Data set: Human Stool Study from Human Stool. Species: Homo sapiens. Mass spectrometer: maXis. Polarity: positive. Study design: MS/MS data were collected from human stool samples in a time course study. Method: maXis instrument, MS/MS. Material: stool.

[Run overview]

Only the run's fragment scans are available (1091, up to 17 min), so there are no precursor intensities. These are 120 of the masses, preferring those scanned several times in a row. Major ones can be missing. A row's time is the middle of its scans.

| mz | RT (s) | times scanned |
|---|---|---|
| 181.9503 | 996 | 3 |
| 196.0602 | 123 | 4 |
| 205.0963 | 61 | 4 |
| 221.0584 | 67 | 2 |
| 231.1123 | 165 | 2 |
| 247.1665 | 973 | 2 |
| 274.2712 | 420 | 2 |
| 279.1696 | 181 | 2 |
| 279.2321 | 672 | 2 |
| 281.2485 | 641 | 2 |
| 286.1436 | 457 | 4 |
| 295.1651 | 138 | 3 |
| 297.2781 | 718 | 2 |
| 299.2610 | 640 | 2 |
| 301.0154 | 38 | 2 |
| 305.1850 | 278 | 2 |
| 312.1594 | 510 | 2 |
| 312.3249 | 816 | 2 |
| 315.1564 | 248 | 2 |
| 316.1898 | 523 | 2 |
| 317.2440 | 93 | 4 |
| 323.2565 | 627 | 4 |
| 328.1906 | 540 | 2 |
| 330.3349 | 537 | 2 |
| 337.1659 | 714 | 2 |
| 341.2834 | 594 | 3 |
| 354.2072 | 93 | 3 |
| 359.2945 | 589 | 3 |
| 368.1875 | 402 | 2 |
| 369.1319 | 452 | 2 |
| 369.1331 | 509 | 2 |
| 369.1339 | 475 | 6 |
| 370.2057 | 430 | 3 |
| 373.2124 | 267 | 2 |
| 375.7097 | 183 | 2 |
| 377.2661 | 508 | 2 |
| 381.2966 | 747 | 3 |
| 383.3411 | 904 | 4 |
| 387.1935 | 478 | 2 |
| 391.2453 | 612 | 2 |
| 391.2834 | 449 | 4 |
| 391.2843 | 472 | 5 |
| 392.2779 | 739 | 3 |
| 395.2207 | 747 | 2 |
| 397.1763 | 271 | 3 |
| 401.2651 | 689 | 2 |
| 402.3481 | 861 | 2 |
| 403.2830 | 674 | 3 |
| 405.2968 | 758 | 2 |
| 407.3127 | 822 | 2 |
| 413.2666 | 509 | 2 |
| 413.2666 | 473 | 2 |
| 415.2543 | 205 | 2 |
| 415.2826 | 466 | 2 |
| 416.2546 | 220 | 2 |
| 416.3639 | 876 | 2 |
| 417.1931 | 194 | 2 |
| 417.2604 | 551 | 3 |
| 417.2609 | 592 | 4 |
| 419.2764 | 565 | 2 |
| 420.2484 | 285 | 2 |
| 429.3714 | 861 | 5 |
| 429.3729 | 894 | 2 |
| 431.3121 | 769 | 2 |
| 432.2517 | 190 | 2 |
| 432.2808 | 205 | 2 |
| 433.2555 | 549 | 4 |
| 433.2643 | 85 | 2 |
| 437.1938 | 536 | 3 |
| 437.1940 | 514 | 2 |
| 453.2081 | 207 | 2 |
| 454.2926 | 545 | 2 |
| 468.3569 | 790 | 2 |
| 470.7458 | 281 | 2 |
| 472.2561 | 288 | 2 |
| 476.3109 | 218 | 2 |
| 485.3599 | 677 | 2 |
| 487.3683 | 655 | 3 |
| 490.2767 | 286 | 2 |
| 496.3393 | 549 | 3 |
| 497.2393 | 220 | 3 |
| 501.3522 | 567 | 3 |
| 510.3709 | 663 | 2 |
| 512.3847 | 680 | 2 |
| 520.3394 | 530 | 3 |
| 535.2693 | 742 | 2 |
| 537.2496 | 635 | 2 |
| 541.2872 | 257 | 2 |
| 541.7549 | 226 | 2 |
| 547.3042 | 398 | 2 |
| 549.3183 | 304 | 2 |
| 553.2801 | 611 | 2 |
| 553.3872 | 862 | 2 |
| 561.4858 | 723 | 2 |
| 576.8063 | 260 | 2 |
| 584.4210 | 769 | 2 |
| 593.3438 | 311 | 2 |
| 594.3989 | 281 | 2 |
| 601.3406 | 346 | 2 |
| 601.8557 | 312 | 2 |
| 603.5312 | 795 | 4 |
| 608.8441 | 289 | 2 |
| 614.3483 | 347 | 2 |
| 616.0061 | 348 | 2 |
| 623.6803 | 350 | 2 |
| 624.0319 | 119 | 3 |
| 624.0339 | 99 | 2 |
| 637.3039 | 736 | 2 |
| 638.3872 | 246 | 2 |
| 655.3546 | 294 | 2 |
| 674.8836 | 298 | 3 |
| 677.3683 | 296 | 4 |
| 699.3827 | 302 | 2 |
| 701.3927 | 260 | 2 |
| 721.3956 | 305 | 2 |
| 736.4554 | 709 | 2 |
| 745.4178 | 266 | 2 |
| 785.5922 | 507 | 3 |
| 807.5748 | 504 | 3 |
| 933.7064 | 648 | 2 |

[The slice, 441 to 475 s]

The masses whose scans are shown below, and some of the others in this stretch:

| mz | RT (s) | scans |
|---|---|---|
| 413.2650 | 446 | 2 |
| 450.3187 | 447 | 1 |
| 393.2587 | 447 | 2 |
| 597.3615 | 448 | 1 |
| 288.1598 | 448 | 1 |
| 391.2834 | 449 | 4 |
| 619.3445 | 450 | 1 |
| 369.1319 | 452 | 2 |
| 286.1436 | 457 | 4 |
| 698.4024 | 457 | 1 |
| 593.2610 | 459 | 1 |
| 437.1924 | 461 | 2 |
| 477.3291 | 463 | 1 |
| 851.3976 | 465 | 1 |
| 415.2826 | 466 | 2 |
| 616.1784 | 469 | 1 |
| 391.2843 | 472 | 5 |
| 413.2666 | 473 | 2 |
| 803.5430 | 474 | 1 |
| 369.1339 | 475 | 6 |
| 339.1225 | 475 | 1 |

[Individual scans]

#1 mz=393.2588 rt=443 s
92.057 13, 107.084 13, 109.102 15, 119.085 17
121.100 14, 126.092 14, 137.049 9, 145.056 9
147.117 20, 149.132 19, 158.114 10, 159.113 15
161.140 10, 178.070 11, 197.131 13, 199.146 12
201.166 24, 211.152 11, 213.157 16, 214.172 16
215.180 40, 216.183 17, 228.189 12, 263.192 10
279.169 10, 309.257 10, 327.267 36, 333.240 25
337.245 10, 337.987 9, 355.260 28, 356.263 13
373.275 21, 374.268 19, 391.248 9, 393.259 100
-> Losses from the precursor: C2H4O2 to 333.240. Fragments with one fitting formula: 161.140 C6H17N4O+, 149.132 C11H17+, 147.117 C11H15+, 119.085 C9H11+, 109.102 C8H13+.

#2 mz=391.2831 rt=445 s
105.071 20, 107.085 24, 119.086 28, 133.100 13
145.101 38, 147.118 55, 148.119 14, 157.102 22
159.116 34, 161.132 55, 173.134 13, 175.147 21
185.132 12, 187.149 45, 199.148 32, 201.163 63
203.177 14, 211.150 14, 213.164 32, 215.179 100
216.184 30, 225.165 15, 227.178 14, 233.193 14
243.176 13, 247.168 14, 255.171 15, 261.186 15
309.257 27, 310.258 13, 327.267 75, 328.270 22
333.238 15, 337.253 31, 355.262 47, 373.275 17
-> [M+H]+, C24H38O4, CC(CCC(=O)O)C1CCC2C3CCC4CC(O)CCC4(C)C3CC(=O)C12C, 12-Ketolithocholic acid [level 2]. (Lipids and lipid-like molecules / Steroids and steroid derivatives).
Peaks:
107.085: C8H11+
119.086: C9H11+
133.100: C10H13+
145.101: C11H13+
147.118: C11H15+
157.102: C12H13+
159.116: C12H15+
161.132: C12H17+
175.147: C13H19+
185.132: C14H17+
187.149: C14H19+
199.148: C15H19+
201.163: C15H21+
213.164: C16H21+
215.179: C16H23+
227.178: C17H23+
247.168: C16H23O2+
261.186: C17H25O2+
309.257: C23H33+
327.267: C23H35O+ loss of CH2O2 + H2O
337.253: C24H33O+ loss of 3 H2O
355.262: C24H35O2+ loss of 2 H2O
373.275: C24H37O3+ loss of H2O

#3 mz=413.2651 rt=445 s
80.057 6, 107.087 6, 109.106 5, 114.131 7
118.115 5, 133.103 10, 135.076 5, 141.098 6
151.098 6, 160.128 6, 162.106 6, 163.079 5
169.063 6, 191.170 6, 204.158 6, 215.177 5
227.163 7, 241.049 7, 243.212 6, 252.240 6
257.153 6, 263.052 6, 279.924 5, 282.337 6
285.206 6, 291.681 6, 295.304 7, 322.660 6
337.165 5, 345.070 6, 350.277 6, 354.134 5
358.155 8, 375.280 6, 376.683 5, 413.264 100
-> Comes out with scan 2, and together they fit one molecule, C24H38O4, as [M+H]+ there and [M+Na]+ here. So this ion is probably C24H38NaO4+.

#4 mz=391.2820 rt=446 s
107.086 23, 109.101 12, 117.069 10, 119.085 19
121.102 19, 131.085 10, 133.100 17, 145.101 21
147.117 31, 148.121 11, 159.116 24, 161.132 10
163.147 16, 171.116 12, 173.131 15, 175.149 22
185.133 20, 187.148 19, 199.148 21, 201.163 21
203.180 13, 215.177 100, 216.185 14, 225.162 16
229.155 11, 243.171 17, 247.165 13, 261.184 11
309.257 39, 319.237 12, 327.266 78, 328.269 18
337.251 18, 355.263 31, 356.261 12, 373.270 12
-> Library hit: 12-Ketolithocholic acid; C24H38O4; [M+H]+; CC(CCC(=O)O)C1CCC2C3CCC4CC(O)CCC4(C)C3CC(=O)C12C. No standard was run, so an isomer is possible. (Steroids and steroid derivatives).
Peaks:
107.086: C8H11+
109.101: C8H13+
119.085: C9H11+
121.102: C9H13+
131.085: C10H11+
133.100: C10H13+
145.101: C11H13+
147.117: C11H15+
159.116: C12H15+
161.132: C12H17+
163.147: C12H19+
171.116: C13H15+
175.149: C13H19+
185.133: C14H17+
187.148: C14H19+
199.148: C15H19+
201.163: C15H21+
261.184: C17H25O2+
309.257: C23H33+
327.266: C23H35O+ loss of CH2O2 + H2O
337.251: C24H33O+ loss of 3 H2O
355.263: C24H35O2+ loss of 2 H2O

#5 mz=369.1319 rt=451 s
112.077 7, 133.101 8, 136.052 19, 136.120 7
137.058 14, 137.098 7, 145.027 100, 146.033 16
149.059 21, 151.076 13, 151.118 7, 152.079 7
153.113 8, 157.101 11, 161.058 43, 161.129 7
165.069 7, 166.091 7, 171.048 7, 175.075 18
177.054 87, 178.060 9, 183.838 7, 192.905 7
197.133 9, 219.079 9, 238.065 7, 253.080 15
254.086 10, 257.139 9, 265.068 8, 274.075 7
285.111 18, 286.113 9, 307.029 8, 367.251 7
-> Tentatively curcumin, COc1cc(C=CC(=O)CC(=O)C=Cc2ccc(O)c(OC)c2)ccc1O (C21H20O6, [M+H]+). (p = 0.69).
Ranked candidates for C21H20O6 [M+H]+:
curcumin, COc1cc(C=CC(=O)CC(=O)C=Cc2ccc(O)c(OC)c2)ccc1O (0.69)
COc1ccc(C=CC(=O)CC(=O)C=Cc2cccc(O)c2OC)cc1O (0.18)
COc1ccc(C=CC(=O)CC(=O)C=Cc2ccc(O)c(OC)c2)cc1O (0.05)
none of these (0.08)
Peaks:
133.101: C10H13+
145.027: C9H5O2+
149.059: C9H9O2+
151.076: C9H11O2+
157.101: C12H13+
165.069: C13H9+
175.075: C11H11O2+
177.054: C10H9O3+
197.133: C15H17+
219.079: C16H11O+
285.111: C17H17O4+ loss of C4H4O2

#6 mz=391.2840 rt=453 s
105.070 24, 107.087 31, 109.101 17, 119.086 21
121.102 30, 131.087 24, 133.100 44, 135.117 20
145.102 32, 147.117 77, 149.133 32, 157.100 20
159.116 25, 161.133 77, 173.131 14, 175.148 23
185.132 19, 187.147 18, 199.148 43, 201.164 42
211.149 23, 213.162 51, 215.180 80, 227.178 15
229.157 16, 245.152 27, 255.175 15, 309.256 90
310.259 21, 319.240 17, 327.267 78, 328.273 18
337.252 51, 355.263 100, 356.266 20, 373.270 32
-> Neutral formula C24H38O4 ([M+H]+); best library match 12-Ketolithocholic acid, SMILES CC(CCC(=O)O)C1CCC2C3CCC4CC(O)CCC4(C)C3CC(=O)C12C. Class: Lipids and lipid-like molecules > Steroids and steroid derivatives.
Peaks:
105.070: C8H9+
109.101: C8H13+
119.086: C9H11+
121.102: C9H13+
131.087: C10H11+
133.100: C10H13+
135.117: C10H15+
145.102: C11H13+
147.117: C11H15+
149.133: C11H17+
157.100: C12H13+
159.116: C12H15+
161.133: C12H17+
173.131: C13H17+
175.148: C13H19+
185.132: C14H17+
187.147: C14H19+
199.148: C15H19+
201.164: C15H21+
211.149: C16H19+
213.162: C16H21+
215.180: C16H23+
227.178: C17H23+
229.157: C16H21O+
245.152: C16H21O2+
309.256: C23H33+
319.240: C24H31+
327.267: C23H35O+ loss of CH2O2 + H2O
337.252: C24H33O+ loss of 3 H2O
355.263: C24H35O2+ loss of 2 H2O
373.270: C24H37O3+ loss of H2O

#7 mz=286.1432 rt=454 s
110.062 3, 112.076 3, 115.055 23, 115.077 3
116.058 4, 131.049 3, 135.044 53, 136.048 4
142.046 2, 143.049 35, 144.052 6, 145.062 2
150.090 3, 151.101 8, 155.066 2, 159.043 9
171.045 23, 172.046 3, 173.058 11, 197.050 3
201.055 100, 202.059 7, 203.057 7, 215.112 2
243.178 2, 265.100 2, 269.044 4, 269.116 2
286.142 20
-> Level 3: C17H19NO3 | [M+H]+ | Piperine or isomer | O=C(C=CC=Cc1ccc2c(c1)OCO2)N1CCCCC1. Compound class: Alkaloids and derivatives.
Peaks:
112.076: C6H10NO+
115.055: C9H7+
131.049: C9H7O+
135.044: C8H7O2+
143.049: C10H7O+
150.090: C9H12NO+
159.043: C10H7O2+
171.045: C11H7O2+
173.058: C11H9O2+
201.055: C12H9O3+ loss of C5H11N
286.142: precursor

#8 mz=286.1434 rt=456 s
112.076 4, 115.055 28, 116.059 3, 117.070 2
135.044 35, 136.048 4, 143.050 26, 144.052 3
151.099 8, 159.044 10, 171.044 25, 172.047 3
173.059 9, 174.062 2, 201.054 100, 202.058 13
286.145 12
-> [M+H]+ of Piperine (C17H19NO3); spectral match. O=C(C=CC=Cc1ccc2c(c1)OCO2)N1CCCCC1 Isomers are not excluded.
Peaks:
112.076: C6H10NO+ (*C(=O)N1CCCCC1)
115.055: C9H7+
117.070: C9H9+
135.044: C8H7O2+
143.050: C10H7O+
159.044: C10H7O2+
171.044: C11H7O2+
173.059: C11H9O2+ (*C=CC=Cc1ccc2c(c1)OCO2)
201.054: C12H9O3+ (*C(=O)C=CC=Cc1ccc2c(c1)OCO2)
286.145: precursor

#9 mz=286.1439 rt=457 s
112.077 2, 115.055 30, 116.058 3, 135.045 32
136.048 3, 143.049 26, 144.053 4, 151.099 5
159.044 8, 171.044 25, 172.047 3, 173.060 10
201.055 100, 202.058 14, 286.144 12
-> C17H19NO3, seen as [M+H]+. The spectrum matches Piperine, c1(C=CC=CC(=O)N2CCCCC2)ccc2c(c1)OCO2 (MSI level 2). Belongs to Alkaloids and derivatives.
Peaks:
115.055: C9H7+
135.045: C8H7O2+
143.049: C10H7O+
159.044: C10H7O2+
171.044: C11H7O2+
173.060: C11H9O2+ (*C=CC=Cc1ccc2c(c1)OCO2)
201.055: C12H9O3+ (*C(=O)C=CC=Cc1ccc2c(c1)OCO2)
286.144: precursor

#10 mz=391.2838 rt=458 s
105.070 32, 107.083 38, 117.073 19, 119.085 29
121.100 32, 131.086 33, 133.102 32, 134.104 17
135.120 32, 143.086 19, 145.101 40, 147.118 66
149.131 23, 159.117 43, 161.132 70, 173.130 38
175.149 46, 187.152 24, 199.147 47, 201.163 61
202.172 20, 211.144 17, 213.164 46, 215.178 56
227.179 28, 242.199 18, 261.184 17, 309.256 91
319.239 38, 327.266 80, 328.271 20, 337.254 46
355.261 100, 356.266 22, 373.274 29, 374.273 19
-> Formula C24H38O4, ion [M+H]+. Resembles 12-Ketolithocholic acid (CC(CCC(=O)O)C1CCC2C3CCC4CC(O)CCC4(C)C3CC(=O)C12C) but not peak for peak; possibly an isomer. Compound class: Lipids and lipid-like molecules > Steroids and steroid derivatives.
Peaks:
105.070: C8H9+
119.085: C9H11+
121.100: C9H13+
131.086: C10H11+
133.102: C10H13+
145.101: C11H13+
147.118: C11H15+
149.131: C11H17+
159.117: C12H15+
161.132: C12H17+
175.149: C13H19+
199.147: C15H19+
201.163: C15H21+
213.164: C16H21+
215.178: C16H23+
227.179: C17H23+
261.184: C17H25O2+
309.256: C23H33+
319.239: C24H31+
327.266: C23H35O+ loss of CH2O2 + H2O
337.254: C24H33O+ loss of 3 H2O
355.261: C24H35O2+ loss of 2 H2O
373.274: C24H37O3+ loss of H2O

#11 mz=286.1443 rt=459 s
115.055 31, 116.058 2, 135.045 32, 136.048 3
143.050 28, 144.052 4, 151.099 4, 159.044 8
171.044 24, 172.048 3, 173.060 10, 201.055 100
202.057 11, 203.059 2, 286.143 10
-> Level 2: Piperine | C17H19NO3 | [M+H]+ | O=C(C=CC=Cc1ccc2c(c1)OCO2)N1CCCCC1. Class: Alkaloids and derivatives.
Peaks:
115.055: C9H7+
135.045: C8H7O2+
143.050: C10H7O+
159.044: C10H7O2+
171.044: C11H7O2+
173.060: C11H9O2+ (*C=CC=Cc1ccc2c(c1)OCO2)
201.055: C12H9O3+ (*C(=O)C=CC=Cc1ccc2c(c1)OCO2)
286.143: precursor

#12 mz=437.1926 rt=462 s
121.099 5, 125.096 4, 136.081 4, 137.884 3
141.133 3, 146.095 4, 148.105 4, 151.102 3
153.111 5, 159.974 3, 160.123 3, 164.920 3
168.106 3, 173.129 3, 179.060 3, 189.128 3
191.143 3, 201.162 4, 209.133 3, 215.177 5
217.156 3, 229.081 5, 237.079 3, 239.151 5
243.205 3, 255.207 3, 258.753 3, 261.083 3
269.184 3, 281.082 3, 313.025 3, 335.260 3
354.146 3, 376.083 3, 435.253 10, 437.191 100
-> Best ion formula, uncertain: C24H30NaO6+. A better scan would help confirm this.

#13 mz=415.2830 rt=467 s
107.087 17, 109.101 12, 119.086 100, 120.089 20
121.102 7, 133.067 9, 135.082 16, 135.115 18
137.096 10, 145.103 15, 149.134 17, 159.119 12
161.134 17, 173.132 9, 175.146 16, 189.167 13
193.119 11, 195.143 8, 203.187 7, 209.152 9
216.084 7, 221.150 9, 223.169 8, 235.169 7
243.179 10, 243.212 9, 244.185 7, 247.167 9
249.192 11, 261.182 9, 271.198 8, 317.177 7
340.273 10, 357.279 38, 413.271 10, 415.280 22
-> Likely formula C24H40O4 ([M+Na]+, ion C24H40NaO4+). (p = 0.92). Likely class: Steroids and steroid derivatives. A better scan would help confirm this.
Ranked candidates for C24H40O4 [M+Na]+:
Deoxycholic acid, CC(CCC(=O)O)C1CCC2C3CCC4CC(O)CCC4(C)C3CC(O)C12C (0.23)
1beta,3alpha-Dihydroxy-5beta-cholan-24-oic Acid, CC(CCC(=O)O)C1CCC2C3CCC4CC(O)CC(O)C4(C)C3CCC12C (0.09)
CC(CCC(=O)O)C1CCC2C3CCC4CC(O)CCC4(C)C3C(O)CC12C (0.07)
3beta,4beta-Dihydroxy-5beta-cholan-24-oic acid, CC(CCC(=O)O)C1CCC2C3CCC4C(O)C(O)CCC4(C)C3CCC12C (0.07)
ChenoDeoxyCholic acid, CC(CCC(=O)O)C1CCC2C3C(O)CC4CC(O)CCC4(C)C3CCC12C (0.06)
none of these (0.48)
Peaks:
109.101: C8H13+
119.086: C9H11+
121.102: C9H13+
135.082: C9H11O+
137.096: C9H13O+
149.134: C11H17+
161.134: C12H17+
173.132: C13H17+
193.119: C10H18NaO2+
221.150: C12H22NaO2+
223.169: C14H23O2+
235.169: C15H23O2+
243.212: C18H27+
261.182: C15H26NaO2+
415.280: precursor

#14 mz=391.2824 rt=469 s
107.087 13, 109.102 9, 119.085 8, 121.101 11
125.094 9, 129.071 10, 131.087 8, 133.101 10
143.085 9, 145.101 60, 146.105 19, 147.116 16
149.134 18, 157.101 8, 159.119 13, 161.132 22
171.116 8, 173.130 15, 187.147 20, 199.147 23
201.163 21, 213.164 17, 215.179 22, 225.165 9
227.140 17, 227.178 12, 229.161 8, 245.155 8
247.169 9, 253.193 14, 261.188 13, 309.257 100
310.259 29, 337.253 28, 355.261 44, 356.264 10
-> Tentative: 12-Ketolithocholic acid (C24H38O4, [M+H]+), CC(CCC(=O)O)C1CCC2C3CCC4CC(O)CCC4(C)C3CC(=O)C12C, or a close isomer. Belongs to Lipids and lipid-like molecules / Steroids and steroid derivatives.
Peaks:
107.087: C8H11+
109.102: C8H13+
119.085: C9H11+
121.101: C9H13+
133.101: C10H13+
145.101: C11H13+
147.116: C11H15+
157.101: C12H13+
161.132: C12H17+
171.116: C13H15+
187.147: C14H19+
199.147: C15H19+
201.163: C15H21+
213.164: C16H21+
215.179: C16H23+
227.178: C17H23+
245.155: C16H21O2+
247.169: C16H23O2+
309.257: C23H33+
337.253: C24H33O+ loss of 3 H2O
355.261: C24H35O2+ loss of 2 H2O

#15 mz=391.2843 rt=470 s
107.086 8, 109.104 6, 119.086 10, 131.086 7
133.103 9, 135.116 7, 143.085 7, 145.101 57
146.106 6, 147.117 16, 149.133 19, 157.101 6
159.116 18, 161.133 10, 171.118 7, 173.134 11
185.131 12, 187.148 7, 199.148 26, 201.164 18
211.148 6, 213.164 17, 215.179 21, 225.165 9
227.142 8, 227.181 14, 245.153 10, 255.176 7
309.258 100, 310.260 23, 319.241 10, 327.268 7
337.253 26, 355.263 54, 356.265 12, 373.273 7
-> Neutral formula C24H38O4 ([M+H]+); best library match 12-Ketolithocholic acid, SMILES CC(CCC(=O)O)C1CCC2C3CCC4CC(O)CCC4(C)C3CC(=O)C12C. Compound class: Lipids and lipid-like molecules / Steroids and steroid derivatives.
Peaks:
107.086: C8H11+
119.086: C9H11+
131.086: C10H11+
135.116: C10H15+
145.101: C11H13+
147.117: C11H15+
149.133: C11H17+
157.101: C12H13+
159.116: C12H15+
161.133: C12H17+
171.118: C13H15+
187.148: C14H19+
199.148: C15H19+
201.164: C15H21+
213.164: C16H21+
215.179: C16H23+
245.153: C16H21O2+
309.258: C23H33+
319.241: C24H31+
327.268: C23H35O+ loss of CH2O2 + H2O
337.253: C24H33O+ loss of 3 H2O
355.263: C24H35O2+ loss of 2 H2O
373.273: C24H37O3+ loss of H2O

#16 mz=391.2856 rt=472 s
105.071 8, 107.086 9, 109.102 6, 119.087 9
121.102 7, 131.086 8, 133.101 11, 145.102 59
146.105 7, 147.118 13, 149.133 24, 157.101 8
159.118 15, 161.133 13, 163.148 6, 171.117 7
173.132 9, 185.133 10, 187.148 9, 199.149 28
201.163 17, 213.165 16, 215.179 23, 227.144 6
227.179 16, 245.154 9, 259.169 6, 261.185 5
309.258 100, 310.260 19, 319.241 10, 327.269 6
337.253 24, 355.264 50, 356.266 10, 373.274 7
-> 12-Ketolithocholic acid, C24H38O4, [M+H]+, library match (level 2). SMILES CC(CCC(=O)O)C1CCC2C3CCC4CC(O)CCC4(C)C3CC(=O)C12C Regioisomers cannot be ruled out by MS2.
Peaks:
105.071: C8H9+
107.086: C8H11+
109.102: C8H13+
121.102: C9H13+
131.086: C10H11+
133.101: C10H13+
145.102: C11H13+
147.118: C11H15+
149.133: C11H17+
157.101: C12H13+
159.118: C12H15+
161.133: C12H17+
163.148: C12H19+
171.117: C13H15+
173.132: C13H17+
185.133: C14H17+
187.148: C14H19+
199.149: C15H19+
201.163: C15H21+
213.165: C16H21+
215.179: C16H23+
227.179: C17H23+
245.154: C16H21O2+
259.169: C17H23O2+
309.258: C23H33+
319.241: C24H31+
327.269: C23H35O+ loss of CH2O2 + H2O
337.253: C24H33O+ loss of 3 H2O
355.264: C24H35O2+ loss of 2 H2O
373.274: C24H37O3+ loss of H2O

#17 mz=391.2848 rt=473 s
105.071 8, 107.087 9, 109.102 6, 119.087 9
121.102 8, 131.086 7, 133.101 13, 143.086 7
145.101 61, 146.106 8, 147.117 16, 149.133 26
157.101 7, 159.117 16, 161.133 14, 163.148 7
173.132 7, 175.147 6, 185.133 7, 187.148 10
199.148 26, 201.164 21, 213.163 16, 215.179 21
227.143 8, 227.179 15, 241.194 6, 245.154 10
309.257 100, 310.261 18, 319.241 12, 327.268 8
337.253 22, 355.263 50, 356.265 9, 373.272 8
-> [M+H]+, C24H38O4, C(C)(CCC(=O)O)C1CCC2C3CCC4CC(O)CCC4(C)C3CC(=O)C12C, 12-Ketolithocholic acid [level 2]. Class: Lipids and lipid-like molecules / Steroids and steroid derivatives.
Peaks:
107.087: C8H11+
109.102: C8H13+
119.087: C9H11+
121.102: C9H13+
131.086: C10H11+
133.101: C10H13+
145.101: C11H13+
147.117: C11H15+
149.133: C11H17+
157.101: C12H13+
159.117: C12H15+
161.133: C12H17+
163.148: C12H19+
173.132: C13H17+
175.147: C13H19+
185.133: C14H17+
187.148: C14H19+
199.148: C15H19+
201.164: C15H21+
213.163: C16H21+
215.179: C16H23+
227.179: C17H23+
241.194: C18H25+
245.154: C16H21O2+
309.257: C23H33+
319.241: C24H31+
327.268: C23H35O+ loss of CH2O2 + H2O
337.253: C24H33O+ loss of 3 H2O
355.263: C24H35O2+ loss of 2 H2O
373.272: C24H37O3+ loss of H2O

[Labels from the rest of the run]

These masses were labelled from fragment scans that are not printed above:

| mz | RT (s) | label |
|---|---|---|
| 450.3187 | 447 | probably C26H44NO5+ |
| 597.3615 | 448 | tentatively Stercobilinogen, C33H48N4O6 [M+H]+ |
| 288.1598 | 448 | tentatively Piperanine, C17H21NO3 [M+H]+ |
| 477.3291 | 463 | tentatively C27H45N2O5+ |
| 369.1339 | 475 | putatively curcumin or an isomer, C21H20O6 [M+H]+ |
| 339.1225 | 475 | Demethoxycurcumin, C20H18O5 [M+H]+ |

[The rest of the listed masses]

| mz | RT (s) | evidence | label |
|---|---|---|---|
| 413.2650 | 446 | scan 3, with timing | probably [M+Na]+ of the molecule that gives 391.2834 (putatively 12-Ketolithocholic acid) |
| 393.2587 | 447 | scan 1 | unknown |
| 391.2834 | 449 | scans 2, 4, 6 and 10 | putatively 12-Ketolithocholic acid, C24H38O4 [M+H]+ |
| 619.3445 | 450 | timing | probably [M+Na]+ of the molecule that gives 597.3615 (tentatively Stercobilinogen) |
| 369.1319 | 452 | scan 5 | tentatively curcumin, C21H20O6 [M+H]+ |
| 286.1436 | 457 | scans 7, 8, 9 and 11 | putatively Piperine, C17H19NO3 [M+H]+ |
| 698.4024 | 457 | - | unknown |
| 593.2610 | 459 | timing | probably [2M+Na]+ of the molecule that gives 286.1436 (putatively Piperine) |
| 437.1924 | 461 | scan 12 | tentatively C24H30NaO6+ |
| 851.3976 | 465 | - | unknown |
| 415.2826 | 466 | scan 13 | probably C24H40O4 [M+Na]+ |
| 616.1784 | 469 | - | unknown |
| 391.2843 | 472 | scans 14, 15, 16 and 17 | putatively 12-Ketolithocholic acid, C24H38O4 [M+H]+ |
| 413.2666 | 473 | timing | probably [M+Na]+ of the molecule that gives 391.2843 (putatively 12-Ketolithocholic acid) |
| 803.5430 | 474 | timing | probably [2M+Na]+ of the molecule that gives 391.2843 (putatively 12-Ketolithocholic acid) |

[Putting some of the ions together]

- At 448 s, 2 masses probably come from one molecule, tentatively Stercobilinogen (C33H48N4O6): 597.3615 [M+H]+ and 619.3445 [M+Na]+.
- At 449 s, 2 masses probably come from one molecule, putatively 12-Ketolithocholic acid (C24H38O4): 391.2834 [M+H]+ and 413.2650 [M+Na]+.
- At 457 s, 2 masses probably come from one molecule, putatively Piperine (C17H19NO3): 286.1436 [M+H]+ and 593.2610 [2M+Na]+.
- At 472 s, 3 masses probably come from one molecule, putatively 12-Ketolithocholic acid (C24H38O4): 391.2843 [M+H]+, 413.2666 [M+Na]+ and 803.5430 [2M+Na]+.